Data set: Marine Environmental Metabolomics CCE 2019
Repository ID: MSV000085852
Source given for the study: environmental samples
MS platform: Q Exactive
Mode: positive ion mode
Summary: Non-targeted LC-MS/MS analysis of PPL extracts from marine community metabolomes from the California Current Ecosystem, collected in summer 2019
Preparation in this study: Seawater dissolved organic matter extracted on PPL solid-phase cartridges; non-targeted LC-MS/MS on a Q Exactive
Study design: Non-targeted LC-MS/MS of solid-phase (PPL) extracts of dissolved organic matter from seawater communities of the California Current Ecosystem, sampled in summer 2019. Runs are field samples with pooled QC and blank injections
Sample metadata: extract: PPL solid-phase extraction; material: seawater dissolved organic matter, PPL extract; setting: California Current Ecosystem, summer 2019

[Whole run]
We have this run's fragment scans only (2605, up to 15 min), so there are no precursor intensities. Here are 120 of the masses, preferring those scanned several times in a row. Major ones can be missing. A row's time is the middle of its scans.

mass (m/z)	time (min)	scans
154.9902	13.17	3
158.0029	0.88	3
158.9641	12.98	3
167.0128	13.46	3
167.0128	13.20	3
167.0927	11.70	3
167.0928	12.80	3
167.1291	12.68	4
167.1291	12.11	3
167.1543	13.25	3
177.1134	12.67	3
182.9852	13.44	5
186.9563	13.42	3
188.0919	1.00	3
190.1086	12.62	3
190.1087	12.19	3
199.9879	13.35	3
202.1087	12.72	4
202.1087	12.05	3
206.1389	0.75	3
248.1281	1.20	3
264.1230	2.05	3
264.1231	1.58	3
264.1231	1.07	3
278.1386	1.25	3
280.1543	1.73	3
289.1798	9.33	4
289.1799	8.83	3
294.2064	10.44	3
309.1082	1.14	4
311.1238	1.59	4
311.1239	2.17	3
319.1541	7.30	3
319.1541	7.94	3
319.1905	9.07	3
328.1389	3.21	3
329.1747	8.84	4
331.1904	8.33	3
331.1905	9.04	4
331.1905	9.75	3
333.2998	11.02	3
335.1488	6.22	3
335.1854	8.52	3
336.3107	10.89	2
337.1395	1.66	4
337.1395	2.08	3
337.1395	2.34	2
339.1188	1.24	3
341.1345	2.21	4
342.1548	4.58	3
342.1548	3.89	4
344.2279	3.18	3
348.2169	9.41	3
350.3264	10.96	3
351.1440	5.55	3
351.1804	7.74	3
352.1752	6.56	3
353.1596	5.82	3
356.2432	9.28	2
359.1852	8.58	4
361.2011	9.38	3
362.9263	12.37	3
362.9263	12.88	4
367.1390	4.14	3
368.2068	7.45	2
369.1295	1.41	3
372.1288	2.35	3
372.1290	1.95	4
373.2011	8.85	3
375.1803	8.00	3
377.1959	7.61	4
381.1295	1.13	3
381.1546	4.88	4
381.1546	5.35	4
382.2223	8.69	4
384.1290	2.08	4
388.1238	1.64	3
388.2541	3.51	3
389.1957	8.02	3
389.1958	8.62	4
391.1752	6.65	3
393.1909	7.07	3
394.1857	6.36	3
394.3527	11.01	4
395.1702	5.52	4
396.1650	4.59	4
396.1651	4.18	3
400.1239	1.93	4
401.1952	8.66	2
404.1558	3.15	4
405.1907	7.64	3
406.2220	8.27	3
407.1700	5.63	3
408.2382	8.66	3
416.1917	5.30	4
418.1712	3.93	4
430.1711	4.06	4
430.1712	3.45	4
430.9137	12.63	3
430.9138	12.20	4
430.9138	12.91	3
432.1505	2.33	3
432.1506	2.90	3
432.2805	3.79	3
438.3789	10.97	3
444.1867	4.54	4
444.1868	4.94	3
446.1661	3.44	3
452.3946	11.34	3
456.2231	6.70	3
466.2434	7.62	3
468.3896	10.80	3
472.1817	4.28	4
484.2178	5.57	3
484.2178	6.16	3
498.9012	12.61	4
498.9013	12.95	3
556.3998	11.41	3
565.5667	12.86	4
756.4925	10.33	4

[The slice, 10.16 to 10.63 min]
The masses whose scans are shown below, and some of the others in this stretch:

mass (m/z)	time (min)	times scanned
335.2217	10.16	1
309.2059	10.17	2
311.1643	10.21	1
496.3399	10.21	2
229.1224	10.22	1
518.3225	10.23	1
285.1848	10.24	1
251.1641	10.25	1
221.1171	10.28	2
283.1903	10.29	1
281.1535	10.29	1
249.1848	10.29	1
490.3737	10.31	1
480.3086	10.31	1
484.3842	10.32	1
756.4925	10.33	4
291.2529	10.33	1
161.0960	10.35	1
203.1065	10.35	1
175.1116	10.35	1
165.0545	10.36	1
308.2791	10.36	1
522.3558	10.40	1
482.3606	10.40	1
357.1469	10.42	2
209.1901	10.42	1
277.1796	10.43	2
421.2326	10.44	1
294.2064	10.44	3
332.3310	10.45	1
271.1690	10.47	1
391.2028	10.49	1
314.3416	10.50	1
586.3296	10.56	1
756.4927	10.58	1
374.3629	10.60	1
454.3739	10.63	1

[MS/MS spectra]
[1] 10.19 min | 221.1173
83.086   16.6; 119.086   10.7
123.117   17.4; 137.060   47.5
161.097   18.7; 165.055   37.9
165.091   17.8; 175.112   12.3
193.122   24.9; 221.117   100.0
Ion formula C13H17O3+; adduct and structure open. A better scan would help confirm this. (p = 0.97).
Peaks: 83.086 C6H11+; 119.086 C9H11+; 123.117 C9H15+; 137.060 C8H9O2+; 161.097 C11H13O+; 165.055 C9H9O3+; 165.091 C10H13O2+; 175.112 C12H15O+; 193.122 C12H17O2+; 221.117 C13H17O3+ (precursor)

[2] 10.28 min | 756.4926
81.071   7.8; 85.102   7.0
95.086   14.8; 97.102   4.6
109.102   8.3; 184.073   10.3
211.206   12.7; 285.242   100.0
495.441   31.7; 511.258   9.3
Fragments are those of a sulfoquinovosyldiacylglycerol. Mass fits SQDG 14:0_14:0, C37H70O12S, as [M+NH4]+.
Peaks: 81.071 C6H9+; 85.102 C6H13+; 95.086 C7H11+; 97.102 C7H13+; 109.102 C8H13+; 211.206 C14H27O+; 511.258 C23H43O10S+

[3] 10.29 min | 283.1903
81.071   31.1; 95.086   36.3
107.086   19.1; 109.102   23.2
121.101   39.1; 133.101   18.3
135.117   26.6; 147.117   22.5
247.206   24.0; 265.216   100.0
Ion formula C16H27O4+; adduct and structure open. (p = 0.99).
Peaks: 81.071 C6H9+; 95.086 C7H11+; 107.086 C8H11+; 109.102 C8H13+; 121.101 C9H13+; 133.101 C10H13+; 135.117 C10H15+; 147.117 C11H15+

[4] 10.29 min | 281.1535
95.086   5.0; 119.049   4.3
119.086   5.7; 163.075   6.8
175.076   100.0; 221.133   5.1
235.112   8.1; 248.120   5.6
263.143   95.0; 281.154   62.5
C19H21O2+; most likely C19H20O2 as [M+H]+. No structure assigned. (p = 0.81).
Peaks: 95.086 C7H11+; 119.049 C8H7O+; 119.086 C9H11+; 163.075 C10H11O2+; 175.076 C11H11O2+; 221.133 C17H17+; 235.112 C17H15O+; 263.143 C19H19O+; 281.154 C19H21O2+ (precursor)

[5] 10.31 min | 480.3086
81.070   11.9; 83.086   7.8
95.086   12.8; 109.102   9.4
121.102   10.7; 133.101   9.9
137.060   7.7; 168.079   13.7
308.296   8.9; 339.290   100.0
Lipid: LPE 18:1 (C23H46NO7P, [M+H]+).
Peaks: 81.070 C6H9+; 83.086 C6H11+; 95.086 C7H11+; 109.102 C8H13+; 121.102 C9H13+; 133.101 C10H13+; 137.060 C8H9O2+; 168.079 C5H15NO3P+; 308.296 C20H38NO+; 339.290 C21H39O3+

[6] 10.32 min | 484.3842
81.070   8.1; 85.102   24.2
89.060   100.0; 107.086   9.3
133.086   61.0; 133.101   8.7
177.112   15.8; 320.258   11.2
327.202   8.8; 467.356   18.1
C24H54NO8+; most likely C24H50O8 as [M+NH4]+. No structure assigned. (p = 0.96).
Ranked candidates for C24H50O8 [M+NH4]+: CCCCCCCCCCOCCOCCOCCOCCOCCOCCOCCO, p=50%; not listed, p=50%
Peaks: 81.070 C6H9+; 85.102 C6H13+; 89.060 C4H9O2+; 107.086 C8H11+; 133.086 C6H13O3+; 133.101 C10H13+; 177.112 C8H17O4+; 327.202 C14H31O8+

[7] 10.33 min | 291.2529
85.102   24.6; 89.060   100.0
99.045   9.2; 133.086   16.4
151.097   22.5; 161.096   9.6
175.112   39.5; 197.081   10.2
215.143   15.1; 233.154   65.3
C16H35O4+; most likely C16H34O4 as [M+H]+. No structure assigned. (p = 0.94).
Ranked candidates for C16H34O4 [M+H]+: 2-[2-(2-decoxyethoxy)ethoxy]ethanol, CCCCCCCCCCOCCOCCOCCO, p=27%; 2-[2-[2-(8-methylnonoxy)ethoxy]ethoxy]ethanol, CC(C)CCCCCCCOCCOCCOCCO, p=4%; not listed, p=69%
Peaks: 85.102 C6H13+; 99.045 C5H7O2+; 151.097 C6H15O4+

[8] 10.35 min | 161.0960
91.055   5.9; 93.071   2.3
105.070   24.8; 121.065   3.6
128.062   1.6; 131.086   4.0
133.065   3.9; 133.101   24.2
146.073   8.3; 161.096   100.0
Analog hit: 4-Phenyl-3-buten-2-one | CC(=O)C=Cc1ccccc1 | [M+H]+ | delta +14.0157 | +CH2. (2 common, 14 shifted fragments) That gives C11H12O ([M+H]+). Likely change: one more CH2 (methylated form or homolog). The scaffold is a hypothesis.
Peaks: 91.055 C7H7+; 93.071 C7H9+; 105.070 C8H9+; 121.065 C8H9O+; 131.086 C10H11+; 133.101 C10H13+; 146.073 C10H10O+•; 161.096 C11H13O+ (precursor)

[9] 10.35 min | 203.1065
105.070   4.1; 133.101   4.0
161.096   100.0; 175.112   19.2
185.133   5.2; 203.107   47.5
Ion formula C13H15O2+; adduct and structure open. (p = 1.00).
Peaks: 105.070 C8H9+; 133.101 C10H13+; 161.096 C11H13O+; 175.112 C12H15O+; 203.107 C13H15O2+ (precursor)

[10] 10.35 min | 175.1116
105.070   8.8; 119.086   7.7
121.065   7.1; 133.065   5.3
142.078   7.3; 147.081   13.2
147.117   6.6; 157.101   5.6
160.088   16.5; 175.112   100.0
Ion formula C12H15O+; adduct and structure open. (p = 1.00).
Peaks: 105.070 C8H9+; 119.086 C9H11+; 121.065 C8H9O+; 133.065 C9H9O+; 142.078 C11H10+•; 147.081 C10H11O+; 147.117 C11H15+; 157.101 C12H13+; 160.088 C11H12O+•; 175.112 C12H15O+ (precursor)

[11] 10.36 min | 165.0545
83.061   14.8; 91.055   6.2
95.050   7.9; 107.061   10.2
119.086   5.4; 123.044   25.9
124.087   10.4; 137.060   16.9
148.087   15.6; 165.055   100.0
Ion formula C9H9O3+; adduct and structure open. (p = 1.00).
Peaks: 91.055 C7H7+; 95.050 C6H7O+; 123.044 C7H7O2+; 137.060 C8H9O2+; 165.055 C9H9O3+ (precursor)

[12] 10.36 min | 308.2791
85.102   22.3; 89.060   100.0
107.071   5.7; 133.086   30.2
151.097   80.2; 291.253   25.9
Elutes with scan 7, and together they fit one molecule, C16H34O4, as [M+H]+ there and [M+NH4]+ here. Tentatively 2-[2-(2-decoxyethoxy)ethoxy]ethanol, CCCCCCCCCCOCCOCCOCCO or a related isomer (C16H34O4, [M+NH4]+). (p = 0.56).
Peaks: 85.102 C6H13+; 107.071 C4H11O3+; 151.097 C6H15O4+

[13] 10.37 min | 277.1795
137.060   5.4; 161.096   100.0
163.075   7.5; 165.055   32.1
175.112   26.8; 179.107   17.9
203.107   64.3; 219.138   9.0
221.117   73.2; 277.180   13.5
Ion formula C17H25O3+; adduct and structure open. (p = 1.00).
Ranked candidates for C17H24O3 [M+H]+: CC(C)(C)C1=CC(=CC(=O)CO)C=C(C(C)(C)C)C1=O, p=10%; not listed, p=90%
Peaks: 137.060 C8H9O2+; 161.096 C11H13O+; 163.075 C10H11O2+; 165.055 C9H9O3+; 175.112 C12H15O+; 179.107 C11H15O2+; 203.107 C13H15O2+; 219.138 C14H19O2+; 221.117 C13H17O3+; 277.180 C17H25O3+ (precursor)

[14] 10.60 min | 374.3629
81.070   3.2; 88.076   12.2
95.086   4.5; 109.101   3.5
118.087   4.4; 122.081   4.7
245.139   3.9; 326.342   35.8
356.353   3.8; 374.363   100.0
Precursor ion composition C22H48NO3+; no structure assigned.
Peaks: 81.070 C6H9+; 88.076 C4H10NO+; 95.086 C7H11+; 109.101 C8H13+; 118.087 C5H12NO2+; 122.081 C4H12NO3+; 326.342 C21H44NO+; 356.353 C22H46NO2+; 374.363 C22H48NO3+ (precursor)

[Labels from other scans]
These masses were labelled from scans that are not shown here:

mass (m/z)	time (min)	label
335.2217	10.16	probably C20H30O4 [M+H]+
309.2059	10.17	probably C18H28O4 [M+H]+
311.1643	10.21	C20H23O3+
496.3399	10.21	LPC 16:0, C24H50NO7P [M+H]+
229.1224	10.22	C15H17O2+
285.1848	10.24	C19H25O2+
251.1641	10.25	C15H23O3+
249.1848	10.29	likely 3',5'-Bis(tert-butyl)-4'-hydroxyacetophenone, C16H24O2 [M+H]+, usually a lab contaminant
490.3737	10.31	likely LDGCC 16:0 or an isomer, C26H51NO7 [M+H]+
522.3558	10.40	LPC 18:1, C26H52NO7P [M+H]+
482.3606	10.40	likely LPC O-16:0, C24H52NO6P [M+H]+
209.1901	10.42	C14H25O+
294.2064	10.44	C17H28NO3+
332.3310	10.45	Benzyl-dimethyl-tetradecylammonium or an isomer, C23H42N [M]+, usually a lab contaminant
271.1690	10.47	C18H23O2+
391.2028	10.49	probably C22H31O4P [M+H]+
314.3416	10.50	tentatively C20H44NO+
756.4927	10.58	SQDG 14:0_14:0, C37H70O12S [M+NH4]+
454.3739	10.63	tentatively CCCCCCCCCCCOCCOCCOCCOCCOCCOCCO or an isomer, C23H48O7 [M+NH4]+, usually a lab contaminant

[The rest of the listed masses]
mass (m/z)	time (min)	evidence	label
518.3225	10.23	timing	probably [M+Na]+ of the molecule that gives 496.3399 (LPC 16:0)
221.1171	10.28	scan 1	probably C13H17O3+
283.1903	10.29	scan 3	C16H27O4+
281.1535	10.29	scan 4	probably C19H20O2 [M+H]+
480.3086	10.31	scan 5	LPE 18:1, C23H46NO7P [M+H]+
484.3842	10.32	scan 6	probably C24H50O8 [M+NH4]+
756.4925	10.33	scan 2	SQDG 14:0_14:0, C37H70O12S [M+NH4]+
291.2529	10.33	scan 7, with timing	probably [M+H]+ of the molecule that gives 308.2791 (tentatively 2-[2-(2-decoxyethoxy)ethoxy]ethanol or an isomer), usually a lab contaminant
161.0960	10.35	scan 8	probably C11H12O [M+H]+
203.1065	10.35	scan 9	C13H15O2+
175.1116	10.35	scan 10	C12H15O+
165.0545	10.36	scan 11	C9H9O3+
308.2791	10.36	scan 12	tentatively 2-[2-(2-decoxyethoxy)ethoxy]ethanol or an isomer, C16H34O4 [M+NH4]+, usually a lab contaminant
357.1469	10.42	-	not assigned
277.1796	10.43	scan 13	C17H25O3+
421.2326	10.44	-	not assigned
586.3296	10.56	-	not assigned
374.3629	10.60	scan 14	C22H48NO3+

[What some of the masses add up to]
- At 10.21 min, 2 masses probably come from one molecule, LPC 16:0 (C24H50NO7P): 496.3399 [M+H]+ and 518.3225 [M+Na]+.
- At 10.36 min, 2 masses probably come from one molecule, tentatively 2-[2-(2-decoxyethoxy)ethoxy]ethanol or an isomer (C16H34O4), usually a lab contaminant: 308.2791 [M+NH4]+ and 291.2529 [M+H]+.